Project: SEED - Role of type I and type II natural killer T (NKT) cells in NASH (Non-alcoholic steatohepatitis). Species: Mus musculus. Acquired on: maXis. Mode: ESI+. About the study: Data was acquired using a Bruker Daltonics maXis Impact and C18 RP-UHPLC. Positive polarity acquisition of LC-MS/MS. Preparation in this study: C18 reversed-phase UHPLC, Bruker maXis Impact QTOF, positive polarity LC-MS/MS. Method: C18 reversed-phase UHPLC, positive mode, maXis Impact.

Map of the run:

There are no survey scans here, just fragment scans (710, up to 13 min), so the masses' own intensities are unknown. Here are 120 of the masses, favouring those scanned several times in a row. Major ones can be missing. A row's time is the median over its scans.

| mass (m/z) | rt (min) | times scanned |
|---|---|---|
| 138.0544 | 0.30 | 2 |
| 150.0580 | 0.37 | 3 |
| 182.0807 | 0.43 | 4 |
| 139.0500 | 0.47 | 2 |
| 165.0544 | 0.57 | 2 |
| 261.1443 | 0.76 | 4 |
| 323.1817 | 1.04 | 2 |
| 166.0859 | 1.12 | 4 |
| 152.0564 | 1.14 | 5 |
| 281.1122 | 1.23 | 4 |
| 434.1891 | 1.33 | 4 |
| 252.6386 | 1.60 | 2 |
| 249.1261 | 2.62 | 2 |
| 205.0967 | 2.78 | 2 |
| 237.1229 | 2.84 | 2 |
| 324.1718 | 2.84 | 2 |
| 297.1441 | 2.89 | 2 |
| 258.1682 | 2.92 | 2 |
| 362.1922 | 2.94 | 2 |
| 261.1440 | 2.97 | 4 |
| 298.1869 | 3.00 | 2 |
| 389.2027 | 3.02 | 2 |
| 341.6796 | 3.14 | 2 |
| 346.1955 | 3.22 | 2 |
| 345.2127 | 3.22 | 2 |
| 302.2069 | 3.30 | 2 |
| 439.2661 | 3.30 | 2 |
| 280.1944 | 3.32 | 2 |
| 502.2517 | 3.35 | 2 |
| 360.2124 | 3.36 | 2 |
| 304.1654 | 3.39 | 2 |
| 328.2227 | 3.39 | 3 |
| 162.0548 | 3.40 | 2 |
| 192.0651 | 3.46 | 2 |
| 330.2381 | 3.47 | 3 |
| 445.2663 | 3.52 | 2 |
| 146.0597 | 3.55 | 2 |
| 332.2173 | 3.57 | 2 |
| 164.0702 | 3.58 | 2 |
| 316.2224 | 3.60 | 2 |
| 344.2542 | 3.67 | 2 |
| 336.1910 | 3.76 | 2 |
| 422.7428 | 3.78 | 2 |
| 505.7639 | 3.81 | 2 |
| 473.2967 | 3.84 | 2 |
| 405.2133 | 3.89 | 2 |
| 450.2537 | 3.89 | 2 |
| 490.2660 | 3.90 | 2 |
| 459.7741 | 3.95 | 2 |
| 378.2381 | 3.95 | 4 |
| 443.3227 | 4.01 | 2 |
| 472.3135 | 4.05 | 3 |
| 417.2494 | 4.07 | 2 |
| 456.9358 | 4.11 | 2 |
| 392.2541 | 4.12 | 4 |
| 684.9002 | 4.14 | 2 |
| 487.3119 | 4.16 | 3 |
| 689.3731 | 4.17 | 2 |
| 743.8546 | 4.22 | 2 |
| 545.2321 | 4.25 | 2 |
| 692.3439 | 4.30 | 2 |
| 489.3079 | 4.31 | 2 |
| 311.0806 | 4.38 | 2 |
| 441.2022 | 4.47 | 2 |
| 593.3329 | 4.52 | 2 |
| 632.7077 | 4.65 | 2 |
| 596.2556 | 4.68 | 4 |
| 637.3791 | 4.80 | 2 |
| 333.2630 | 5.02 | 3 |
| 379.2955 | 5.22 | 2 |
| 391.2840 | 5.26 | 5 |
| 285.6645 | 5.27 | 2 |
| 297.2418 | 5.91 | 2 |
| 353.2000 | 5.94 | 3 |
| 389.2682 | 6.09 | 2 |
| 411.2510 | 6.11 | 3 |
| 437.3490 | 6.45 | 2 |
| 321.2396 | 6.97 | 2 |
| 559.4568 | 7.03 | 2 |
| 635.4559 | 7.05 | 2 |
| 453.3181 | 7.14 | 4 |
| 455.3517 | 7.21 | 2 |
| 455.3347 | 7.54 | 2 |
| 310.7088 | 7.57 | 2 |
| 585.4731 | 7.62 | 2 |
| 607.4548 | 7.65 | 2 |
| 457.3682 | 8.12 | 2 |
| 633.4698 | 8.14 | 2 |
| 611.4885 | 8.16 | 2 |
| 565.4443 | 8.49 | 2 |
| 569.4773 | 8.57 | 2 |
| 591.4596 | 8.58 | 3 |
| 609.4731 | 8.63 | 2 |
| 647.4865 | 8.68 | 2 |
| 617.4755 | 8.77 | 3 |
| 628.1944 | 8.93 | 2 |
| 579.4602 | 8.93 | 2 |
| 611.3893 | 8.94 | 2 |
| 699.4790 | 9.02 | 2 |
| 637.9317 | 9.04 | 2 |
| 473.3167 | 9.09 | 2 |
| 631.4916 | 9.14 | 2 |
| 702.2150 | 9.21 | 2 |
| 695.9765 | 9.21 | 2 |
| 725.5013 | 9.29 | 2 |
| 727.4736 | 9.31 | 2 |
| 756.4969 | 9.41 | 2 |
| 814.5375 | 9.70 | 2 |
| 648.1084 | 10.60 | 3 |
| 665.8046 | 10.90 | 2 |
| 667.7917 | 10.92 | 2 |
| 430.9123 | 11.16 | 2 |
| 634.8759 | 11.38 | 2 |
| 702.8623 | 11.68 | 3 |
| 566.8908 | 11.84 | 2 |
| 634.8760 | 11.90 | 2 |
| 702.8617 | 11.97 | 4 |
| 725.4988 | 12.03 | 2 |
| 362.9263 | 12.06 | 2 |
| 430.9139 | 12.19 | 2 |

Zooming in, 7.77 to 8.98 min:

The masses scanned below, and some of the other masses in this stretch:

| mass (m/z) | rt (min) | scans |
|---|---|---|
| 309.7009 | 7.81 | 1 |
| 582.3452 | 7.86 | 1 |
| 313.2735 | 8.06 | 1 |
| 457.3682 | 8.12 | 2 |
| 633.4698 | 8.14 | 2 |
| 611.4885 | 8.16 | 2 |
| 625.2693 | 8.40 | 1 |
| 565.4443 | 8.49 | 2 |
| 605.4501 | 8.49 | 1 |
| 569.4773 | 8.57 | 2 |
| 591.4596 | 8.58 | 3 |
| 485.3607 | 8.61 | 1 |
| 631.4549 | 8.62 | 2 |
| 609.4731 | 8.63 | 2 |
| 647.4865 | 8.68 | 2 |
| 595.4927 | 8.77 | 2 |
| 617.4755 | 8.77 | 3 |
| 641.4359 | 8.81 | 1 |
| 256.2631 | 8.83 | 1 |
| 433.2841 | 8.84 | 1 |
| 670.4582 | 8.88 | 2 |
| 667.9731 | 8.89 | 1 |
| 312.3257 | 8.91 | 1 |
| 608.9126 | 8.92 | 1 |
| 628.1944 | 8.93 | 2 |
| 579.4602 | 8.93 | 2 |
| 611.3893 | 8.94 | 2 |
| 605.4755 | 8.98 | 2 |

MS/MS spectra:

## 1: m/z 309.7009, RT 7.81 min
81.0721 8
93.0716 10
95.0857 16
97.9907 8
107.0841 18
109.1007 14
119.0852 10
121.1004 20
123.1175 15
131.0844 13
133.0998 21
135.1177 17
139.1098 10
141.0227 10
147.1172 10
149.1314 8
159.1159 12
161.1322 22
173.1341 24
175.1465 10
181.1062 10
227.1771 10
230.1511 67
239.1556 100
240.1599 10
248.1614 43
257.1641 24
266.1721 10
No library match. No formula scored well. Small ions: 109.1007 C8H13+, 95.0857 C7H11+.

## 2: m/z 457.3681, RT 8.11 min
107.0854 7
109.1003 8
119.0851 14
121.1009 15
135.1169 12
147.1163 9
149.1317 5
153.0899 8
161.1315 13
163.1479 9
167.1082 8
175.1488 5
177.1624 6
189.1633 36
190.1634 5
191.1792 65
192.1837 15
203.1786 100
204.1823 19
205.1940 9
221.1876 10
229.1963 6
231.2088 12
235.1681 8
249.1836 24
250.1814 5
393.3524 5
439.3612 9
[M+H]+ of C30H48O3; a weak lead is Oleanolic acid, CC1(C)CCC2(C(=O)O)CCC3(C)C(=CCC4C5(C)CCC(O)C(C)(C)C5CCC43C)C2C1 or something close to it. Estimated probability 0.69.
Candidates for C30H48O3 [M+H]+, with the chance of each:
Oleanolic acid, CC1(C)CCC2(C(=O)O)CCC3(C)C(=CCC4C5(C)CCC(O)C(C)(C)C5CCC43C)C2C1, p=0.21
Ursolic acid, CC1CCC2(C(=O)O)CCC3(C)C(=CCC4C5(C)CCC(O)C(C)(C)C5CCC43C)C2C1C, p=0.12
Katonic acid, CC1(C(=O)O)CCC2(C)CCC3(C)C(=CCC4C5(C)CCC(O)C(C)(C)C5CCC43C)C2C1, p=0.07
Ursolic acid (Malol), CC1CC(C(=O)O)C2CCC3(C)C(=CCC4C5(C)CCC(O)C(C)(C)C5CCC43C)C2C1C, p=0.05
Oleanolic Acid (Caryophyllin), CC1(C)CC(C(=O)O)C2CCC3(C)C(=CCC4C5(C)CCC(O)C(C)(C)C5CCC43C)C2C1, p=0.05
none of these, p=0.50
Peak formulas, by exact mass:
m/z 107.0854 C8H11+
m/z 109.1003 C8H13+
m/z 119.0851 C9H11+
m/z 121.1009 C9H13+
m/z 135.1169 C10H15+
m/z 147.1163 C11H15+
m/z 149.1317 C11H17+
m/z 153.0899 C9H13O2+
m/z 161.1315 C12H17+
m/z 163.1479 C12H19+
m/z 175.1488 C13H19+
m/z 189.1633 C14H21+
m/z 191.1792 C14H23+
m/z 203.1786 C15H23+
m/z 205.1940 C15H25+
m/z 235.1681 C15H23O2+
m/z 249.1836 C16H25O2+
m/z 393.3524 C29H45+ (CH2O2 + H2O lost)

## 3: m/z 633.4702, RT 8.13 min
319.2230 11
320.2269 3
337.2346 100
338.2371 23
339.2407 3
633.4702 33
Likely formula C36H66O7 ([M+Na]+, ion C36H66NaO7+). Estimated probability 0.71.
Candidates for C36H66O7 [M+Na]+, with the chance of each:
CCCCCC=CCC(O)C(O)CCCCCCCC(=O)OC(CCCCCCCC(=O)O)C(O)CC=CCCCCC (in silico), p=0.06
CCCCCC=CCC(O)C(O)CCCCCCCC(=O)OC(CC=CCCCCC)C(O)CCCCCCCC(=O)O (in silico), p=0.03
CCCCCCC(O)CC=CCCCCCCC(O)C(=O)OC(CCCCCCC=CCC(O)CCCCCC)C(=O)O (in silico), p=0.03
none of these, p=0.88
Peak formulas, by exact mass:
m/z 319.2230 C18H32NaO3+
m/z 337.2346 C18H34NaO4+
m/z 633.4702 C36H66NaO7+ precursor

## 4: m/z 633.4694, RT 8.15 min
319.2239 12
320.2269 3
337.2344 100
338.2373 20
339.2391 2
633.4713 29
Likely formula C36H66O7 ([M+Na]+, ion C36H66NaO7+). Estimated probability 0.71.
Candidates for C36H66O7 [M+Na]+, with the chance of each:
CCCCCC=CCC(O)C(O)CCCCCCCC(=O)OC(CCCCCCCC(=O)O)C(O)CC=CCCCCC (in silico), p=0.06
CCCCCC=CCC(O)C(O)CCCCCCCC(=O)OC(CC=CCCCCC)C(O)CCCCCCCC(=O)O (in silico), p=0.03
CCCCCCC(O)CC=CCCCCCCC(O)C(=O)OC(CCCCCCC=CCC(O)CCCCCC)C(=O)O (in silico), p=0.03
none of these, p=0.88
Peak formulas, by exact mass:
m/z 319.2239 C18H32NaO3+
m/z 337.2344 C18H34NaO4+
m/z 633.4713 C36H66NaO7+ precursor

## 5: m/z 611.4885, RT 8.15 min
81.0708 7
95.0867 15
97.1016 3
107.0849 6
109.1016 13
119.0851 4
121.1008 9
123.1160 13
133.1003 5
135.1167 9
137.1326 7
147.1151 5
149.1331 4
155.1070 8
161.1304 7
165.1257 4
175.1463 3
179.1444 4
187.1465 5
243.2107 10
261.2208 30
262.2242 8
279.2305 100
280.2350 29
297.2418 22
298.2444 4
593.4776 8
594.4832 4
Elutes with scan 3, and the two masses fit one molecule, C36H66O7, as [M+Na]+ there and [M+H]+ here. So this ion is probably C36H67O7+.
Peak formulas, by exact mass:
m/z 107.0849 C8H11+
m/z 109.1016 C8H13+
m/z 119.0851 C9H11+
m/z 121.1008 C9H13+
m/z 123.1160 C9H15+
m/z 133.1003 C10H13+
m/z 135.1167 C10H15+
m/z 137.1326 C10H17+
m/z 149.1331 C11H17+
m/z 155.1070 C9H15O2+
m/z 243.2107 C18H27+
m/z 261.2208 C18H29O+
m/z 279.2305 C18H31O2+
m/z 297.2418 C18H33O3+
m/z 593.4776 C36H65O6+ (H2O lost)

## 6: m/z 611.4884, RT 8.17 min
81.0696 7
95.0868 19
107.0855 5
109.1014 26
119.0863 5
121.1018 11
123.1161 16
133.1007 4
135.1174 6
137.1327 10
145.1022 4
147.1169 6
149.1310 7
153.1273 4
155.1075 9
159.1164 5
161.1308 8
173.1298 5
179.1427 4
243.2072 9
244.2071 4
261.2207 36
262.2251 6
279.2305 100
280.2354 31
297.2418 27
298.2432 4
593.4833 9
Elutes with scan 3, and the two masses fit one molecule, C36H66O7, as [M+Na]+ there and [M+H]+ here. So this ion is probably C36H67O7+.
Peak formulas, by exact mass:
m/z 81.0696 C6H9+
m/z 107.0855 C8H11+
m/z 109.1014 C8H13+
m/z 119.0863 C9H11+
m/z 121.1018 C9H13+
m/z 123.1161 C9H15+
m/z 133.1007 C10H13+
m/z 135.1174 C10H15+
m/z 137.1327 C10H17+
m/z 147.1169 C11H15+
m/z 153.1273 C10H17O+
m/z 159.1164 C12H15+
m/z 179.1427 C12H19O+
m/z 261.2207 C18H29O+
m/z 279.2305 C18H31O2+
m/z 297.2418 C18H33O3+

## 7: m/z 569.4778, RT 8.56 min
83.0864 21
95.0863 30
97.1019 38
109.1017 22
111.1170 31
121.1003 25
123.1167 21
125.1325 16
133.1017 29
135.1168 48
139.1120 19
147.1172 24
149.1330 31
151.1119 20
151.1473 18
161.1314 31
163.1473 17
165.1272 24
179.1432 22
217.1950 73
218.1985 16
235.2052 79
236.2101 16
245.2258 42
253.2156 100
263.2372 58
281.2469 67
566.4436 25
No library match. Tentative formulas, best first: C34H65O6+, score 0.43. Small ions: 165.1272 C11H17O+, 163.1473 C12H19+, 151.1473 C11H19+, 151.1119 C10H15O+, 149.1330 C11H17+, 147.1172 C11H15+, 139.1120 C9H15O+, 135.1168 C10H15+, 133.1017 C10H13+, 125.1325 C9H17+, 123.1167 C9H15+, 111.1170 C8H15+, 109.1017 C8H13+.

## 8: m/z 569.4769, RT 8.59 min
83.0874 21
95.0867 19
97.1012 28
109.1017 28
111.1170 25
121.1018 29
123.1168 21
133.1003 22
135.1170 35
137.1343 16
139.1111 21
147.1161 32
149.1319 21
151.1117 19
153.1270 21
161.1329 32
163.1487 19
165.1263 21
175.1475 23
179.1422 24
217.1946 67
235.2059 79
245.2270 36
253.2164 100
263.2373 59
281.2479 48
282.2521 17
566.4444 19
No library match. Tentative formulas, best first: C34H65O6+, score 0.83. If right, neutral C34H64O6, [M+H]+. Under C34H65O6+: fragments: 281.2479 C18H33O2+, 263.2373 C18H31O+, 253.2164 C16H29O2+, 245.2270 C18H29+, 235.2059 C16H27O+, 217.1946 C16H25+, 179.1422 C12H19O+, 175.1475 C13H19+, 165.1263 C11H17O+, 163.1487 C12H19+, 161.1329 C12H17+, 153.1270 C10H17O+, 151.1117 C10H15O+, 149.1319 C11H17+, 147.1161 C11H15+, 139.1111 C9H15O+, 135.1170 C10H15+, 133.1003 C10H13+, 123.1168 C9H15+, 121.1018 C9H13+, 111.1170 C8H15+, 109.1017 C8H13+, 97.1012 C7H13+.

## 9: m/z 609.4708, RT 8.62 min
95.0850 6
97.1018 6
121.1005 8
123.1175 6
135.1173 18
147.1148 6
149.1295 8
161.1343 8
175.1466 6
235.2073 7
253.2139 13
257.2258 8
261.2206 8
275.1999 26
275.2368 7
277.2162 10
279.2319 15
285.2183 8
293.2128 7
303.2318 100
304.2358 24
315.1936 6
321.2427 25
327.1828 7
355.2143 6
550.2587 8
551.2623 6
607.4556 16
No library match. No formula scored well. Small ions: 135.1173 C10H15+, 121.1005 C9H13+, 97.1018 C7H13+, 95.0850 C7H11+.

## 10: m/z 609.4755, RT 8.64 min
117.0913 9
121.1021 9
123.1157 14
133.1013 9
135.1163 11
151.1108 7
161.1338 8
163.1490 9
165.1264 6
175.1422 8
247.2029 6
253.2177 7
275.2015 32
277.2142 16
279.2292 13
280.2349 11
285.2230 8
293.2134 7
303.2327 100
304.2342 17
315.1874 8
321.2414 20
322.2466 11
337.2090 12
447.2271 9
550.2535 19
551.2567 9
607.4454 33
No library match. No formula scored well. Small ions: 135.1163 C10H15+, 133.1013 C10H13+, 117.0913 C6H13O2+.

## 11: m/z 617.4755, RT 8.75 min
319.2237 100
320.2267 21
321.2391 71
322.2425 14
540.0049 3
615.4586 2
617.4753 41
Likely formula C36H66O6 ([M+Na]+, ion C36H66NaO6+). Estimated probability 0.77.
Peak formulas, by exact mass:
m/z 319.2237 C18H32NaO3+
m/z 321.2391 C18H34NaO3+
m/z 617.4753 C36H66NaO6+ precursor

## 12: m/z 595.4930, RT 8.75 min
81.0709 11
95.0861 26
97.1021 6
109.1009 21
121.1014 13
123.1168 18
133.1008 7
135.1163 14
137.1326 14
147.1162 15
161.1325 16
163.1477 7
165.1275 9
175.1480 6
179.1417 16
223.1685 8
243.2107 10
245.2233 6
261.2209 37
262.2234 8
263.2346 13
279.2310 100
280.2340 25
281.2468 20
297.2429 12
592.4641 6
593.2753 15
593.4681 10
Appears at about the same time as scan 11, and together they fit one molecule, C36H66O6, as [M+Na]+ there and [M+H]+ here. Tentatively the lipid FA 36:3;O4 (C36H66O6, [M+H]+). Estimated probability 0.67.
Peak formulas, by exact mass:
m/z 95.0861 C7H11+
m/z 109.1009 C8H13+
m/z 121.1014 C9H13+
m/z 123.1168 C9H15+
m/z 133.1008 C10H13+
m/z 135.1163 C10H15+
m/z 137.1326 C10H17+
m/z 147.1162 C11H15+
m/z 161.1325 C12H17+
m/z 163.1477 C12H19+
m/z 165.1275 C11H17O+
m/z 175.1480 C13H19+
m/z 223.1685 C14H23O2+
m/z 243.2107 C18H27+
m/z 261.2209 C18H29O+
m/z 279.2310 C18H31O2+
m/z 281.2468 C18H33O2+
m/z 297.2429 C18H33O3+

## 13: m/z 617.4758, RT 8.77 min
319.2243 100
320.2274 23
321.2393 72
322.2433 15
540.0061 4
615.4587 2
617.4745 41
Appears at about the same time as scan 12, and together they fit one molecule, C36H66O6, as [M+H]+ there and [M+Na]+ here. The ion is then C36H66NaO6+.
Peak formulas, by exact mass:
m/z 319.2243 C18H32NaO3+
m/z 321.2393 C18H34NaO3+
m/z 617.4745 C36H66NaO6+ precursor

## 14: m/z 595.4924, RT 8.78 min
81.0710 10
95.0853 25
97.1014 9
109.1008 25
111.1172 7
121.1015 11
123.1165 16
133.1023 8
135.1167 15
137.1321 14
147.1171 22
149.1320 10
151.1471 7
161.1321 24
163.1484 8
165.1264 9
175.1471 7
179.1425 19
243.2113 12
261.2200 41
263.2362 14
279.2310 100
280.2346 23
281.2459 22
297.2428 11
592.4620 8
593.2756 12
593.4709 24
Appears at about the same time as scan 11, and the two masses fit one molecule, C36H66O6, as [M+Na]+ there and [M+H]+ here. So this ion is probably C36H67O6+.
Candidates for C36H66O6 [M+H]+, with the chance of each:
CCCCCCC(O)CC1OC1CCCCCCCC(=O)OC(CC=CCCCCCCCC(=O)O)CCCCCC, p=0.07
none of these, p=0.93
Peak formulas, by exact mass:
m/z 95.0853 C7H11+
m/z 97.1014 C7H13+
m/z 109.1008 C8H13+
m/z 111.1172 C8H15+
m/z 121.1015 C9H13+
m/z 123.1165 C9H15+
m/z 135.1167 C10H15+
m/z 137.1321 C10H17+
m/z 147.1171 C11H15+
m/z 149.1320 C11H17+
m/z 151.1471 C11H19+
m/z 161.1321 C12H17+
m/z 163.1484 C12H19+
m/z 165.1264 C11H17O+
m/z 175.1471 C13H19+
m/z 179.1425 C12H19O+
m/z 243.2113 C18H27+
m/z 261.2200 C18H29O+
m/z 263.2362 C18H31O+
m/z 279.2310 C18H31O2+
m/z 297.2428 C18H33O3+

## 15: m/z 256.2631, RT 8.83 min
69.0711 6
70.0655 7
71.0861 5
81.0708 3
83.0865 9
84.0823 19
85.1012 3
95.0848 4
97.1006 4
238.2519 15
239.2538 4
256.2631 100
Likely formula C16H33NO ([M+H]+, ion C16H34NO+).

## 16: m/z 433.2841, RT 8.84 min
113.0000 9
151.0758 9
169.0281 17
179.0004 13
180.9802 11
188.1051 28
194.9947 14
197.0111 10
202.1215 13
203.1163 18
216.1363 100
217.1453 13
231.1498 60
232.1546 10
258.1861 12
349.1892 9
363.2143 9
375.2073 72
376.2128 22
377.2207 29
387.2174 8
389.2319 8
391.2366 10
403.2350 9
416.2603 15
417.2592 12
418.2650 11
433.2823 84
Tentative composition C28H37N2O2+. This spectrum alone may not be enough to confirm it.

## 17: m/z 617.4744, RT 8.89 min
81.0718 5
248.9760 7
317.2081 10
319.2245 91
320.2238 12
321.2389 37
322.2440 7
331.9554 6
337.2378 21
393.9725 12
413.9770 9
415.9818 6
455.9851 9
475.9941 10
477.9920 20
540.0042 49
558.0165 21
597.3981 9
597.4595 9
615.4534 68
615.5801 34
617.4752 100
Appears at about the same time as scan 12, and together they fit one molecule, C36H66O6, as [M+H]+ there and [M+Na]+ here. That would make the ion C36H66NaO6+.

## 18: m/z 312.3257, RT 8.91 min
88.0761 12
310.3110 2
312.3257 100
Likely formula C20H41NO ([M+H]+, ion C20H42NO+). Estimated probability 0.88.
Candidates for C20H41NO [M+H]+, with the chance of each:
4-hexadecylmorpholine, CCCCCCCCCCCCCCCCN1CCOCC1, p=0.20
none of these, p=0.80
Peak formulas, by exact mass:
m/z 88.0761 C4H10NO+
m/z 312.3257 C20H42NO+ precursor

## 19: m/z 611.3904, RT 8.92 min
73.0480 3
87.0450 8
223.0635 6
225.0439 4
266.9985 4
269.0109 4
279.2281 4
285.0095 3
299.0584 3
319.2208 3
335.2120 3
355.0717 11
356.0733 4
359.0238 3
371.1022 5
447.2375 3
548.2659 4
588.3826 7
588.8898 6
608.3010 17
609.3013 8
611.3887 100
Reads as siloxane background ion. A better scan would help confirm this. Estimated probability 0.93.

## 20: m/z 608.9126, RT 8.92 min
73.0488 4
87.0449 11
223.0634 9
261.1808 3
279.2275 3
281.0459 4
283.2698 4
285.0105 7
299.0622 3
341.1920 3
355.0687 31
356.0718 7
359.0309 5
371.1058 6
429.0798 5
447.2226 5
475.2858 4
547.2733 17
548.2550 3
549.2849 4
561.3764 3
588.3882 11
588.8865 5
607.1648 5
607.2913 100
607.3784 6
Reads as siloxane background ion. A better scan would help confirm this. Estimated probability 0.93.

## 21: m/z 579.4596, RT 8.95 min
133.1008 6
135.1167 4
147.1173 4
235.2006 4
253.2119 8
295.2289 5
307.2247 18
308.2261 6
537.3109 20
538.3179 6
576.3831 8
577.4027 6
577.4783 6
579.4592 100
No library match. No formula scored well. Small ions: 147.1173 C11H15+, 135.1167 C10H15+, 133.1008 C10H13+.

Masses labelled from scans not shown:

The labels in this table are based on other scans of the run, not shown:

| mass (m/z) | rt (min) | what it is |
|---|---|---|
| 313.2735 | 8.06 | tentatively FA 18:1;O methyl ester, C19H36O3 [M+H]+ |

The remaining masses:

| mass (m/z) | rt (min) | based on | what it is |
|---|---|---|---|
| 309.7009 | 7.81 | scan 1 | unknown |
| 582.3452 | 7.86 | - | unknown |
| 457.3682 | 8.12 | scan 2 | tentatively Oleanolic acid or an isomer, C30H48O3 [M+H]+ |
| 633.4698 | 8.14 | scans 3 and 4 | probably C36H66O7 [M+Na]+ |
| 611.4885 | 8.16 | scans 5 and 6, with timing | probably [M+H]+ of the molecule that gives 633.4698 (C36H66O7) |
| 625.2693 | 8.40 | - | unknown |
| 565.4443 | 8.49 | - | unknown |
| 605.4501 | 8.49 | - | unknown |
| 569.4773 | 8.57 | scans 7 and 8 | unknown |
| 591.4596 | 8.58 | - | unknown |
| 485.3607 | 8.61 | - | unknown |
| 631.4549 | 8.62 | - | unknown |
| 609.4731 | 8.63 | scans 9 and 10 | unknown |
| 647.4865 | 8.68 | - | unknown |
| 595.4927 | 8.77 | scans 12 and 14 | tentatively FA 36:3;O4, C36H66O6 [M+H]+ |
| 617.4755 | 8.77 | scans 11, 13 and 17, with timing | probably [M+Na]+ of the molecule that gives 595.4927 (tentatively FA 36:3;O4) |
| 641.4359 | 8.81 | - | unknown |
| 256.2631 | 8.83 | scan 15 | probably C16H33NO [M+H]+ |
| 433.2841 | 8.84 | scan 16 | tentatively C28H37N2O2+ |
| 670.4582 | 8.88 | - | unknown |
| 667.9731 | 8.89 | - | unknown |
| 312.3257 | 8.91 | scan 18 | probably C20H41NO [M+H]+ |
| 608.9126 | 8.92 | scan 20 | probably a siloxane background ion |
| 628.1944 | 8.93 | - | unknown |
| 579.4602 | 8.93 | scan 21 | unknown |
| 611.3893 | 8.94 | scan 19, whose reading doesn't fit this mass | unknown |
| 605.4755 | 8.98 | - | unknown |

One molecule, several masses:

- At 8.14 min, 2 masses probably come from one molecule, C36H66O7: 633.4698 [M+Na]+ and 611.4885 [M+H]+.
- At 8.77 min, 2 masses probably come from one molecule, tentatively FA 36:3;O4 (C36H66O6): 595.4927 [M+H]+ and 617.4755 [M+Na]+.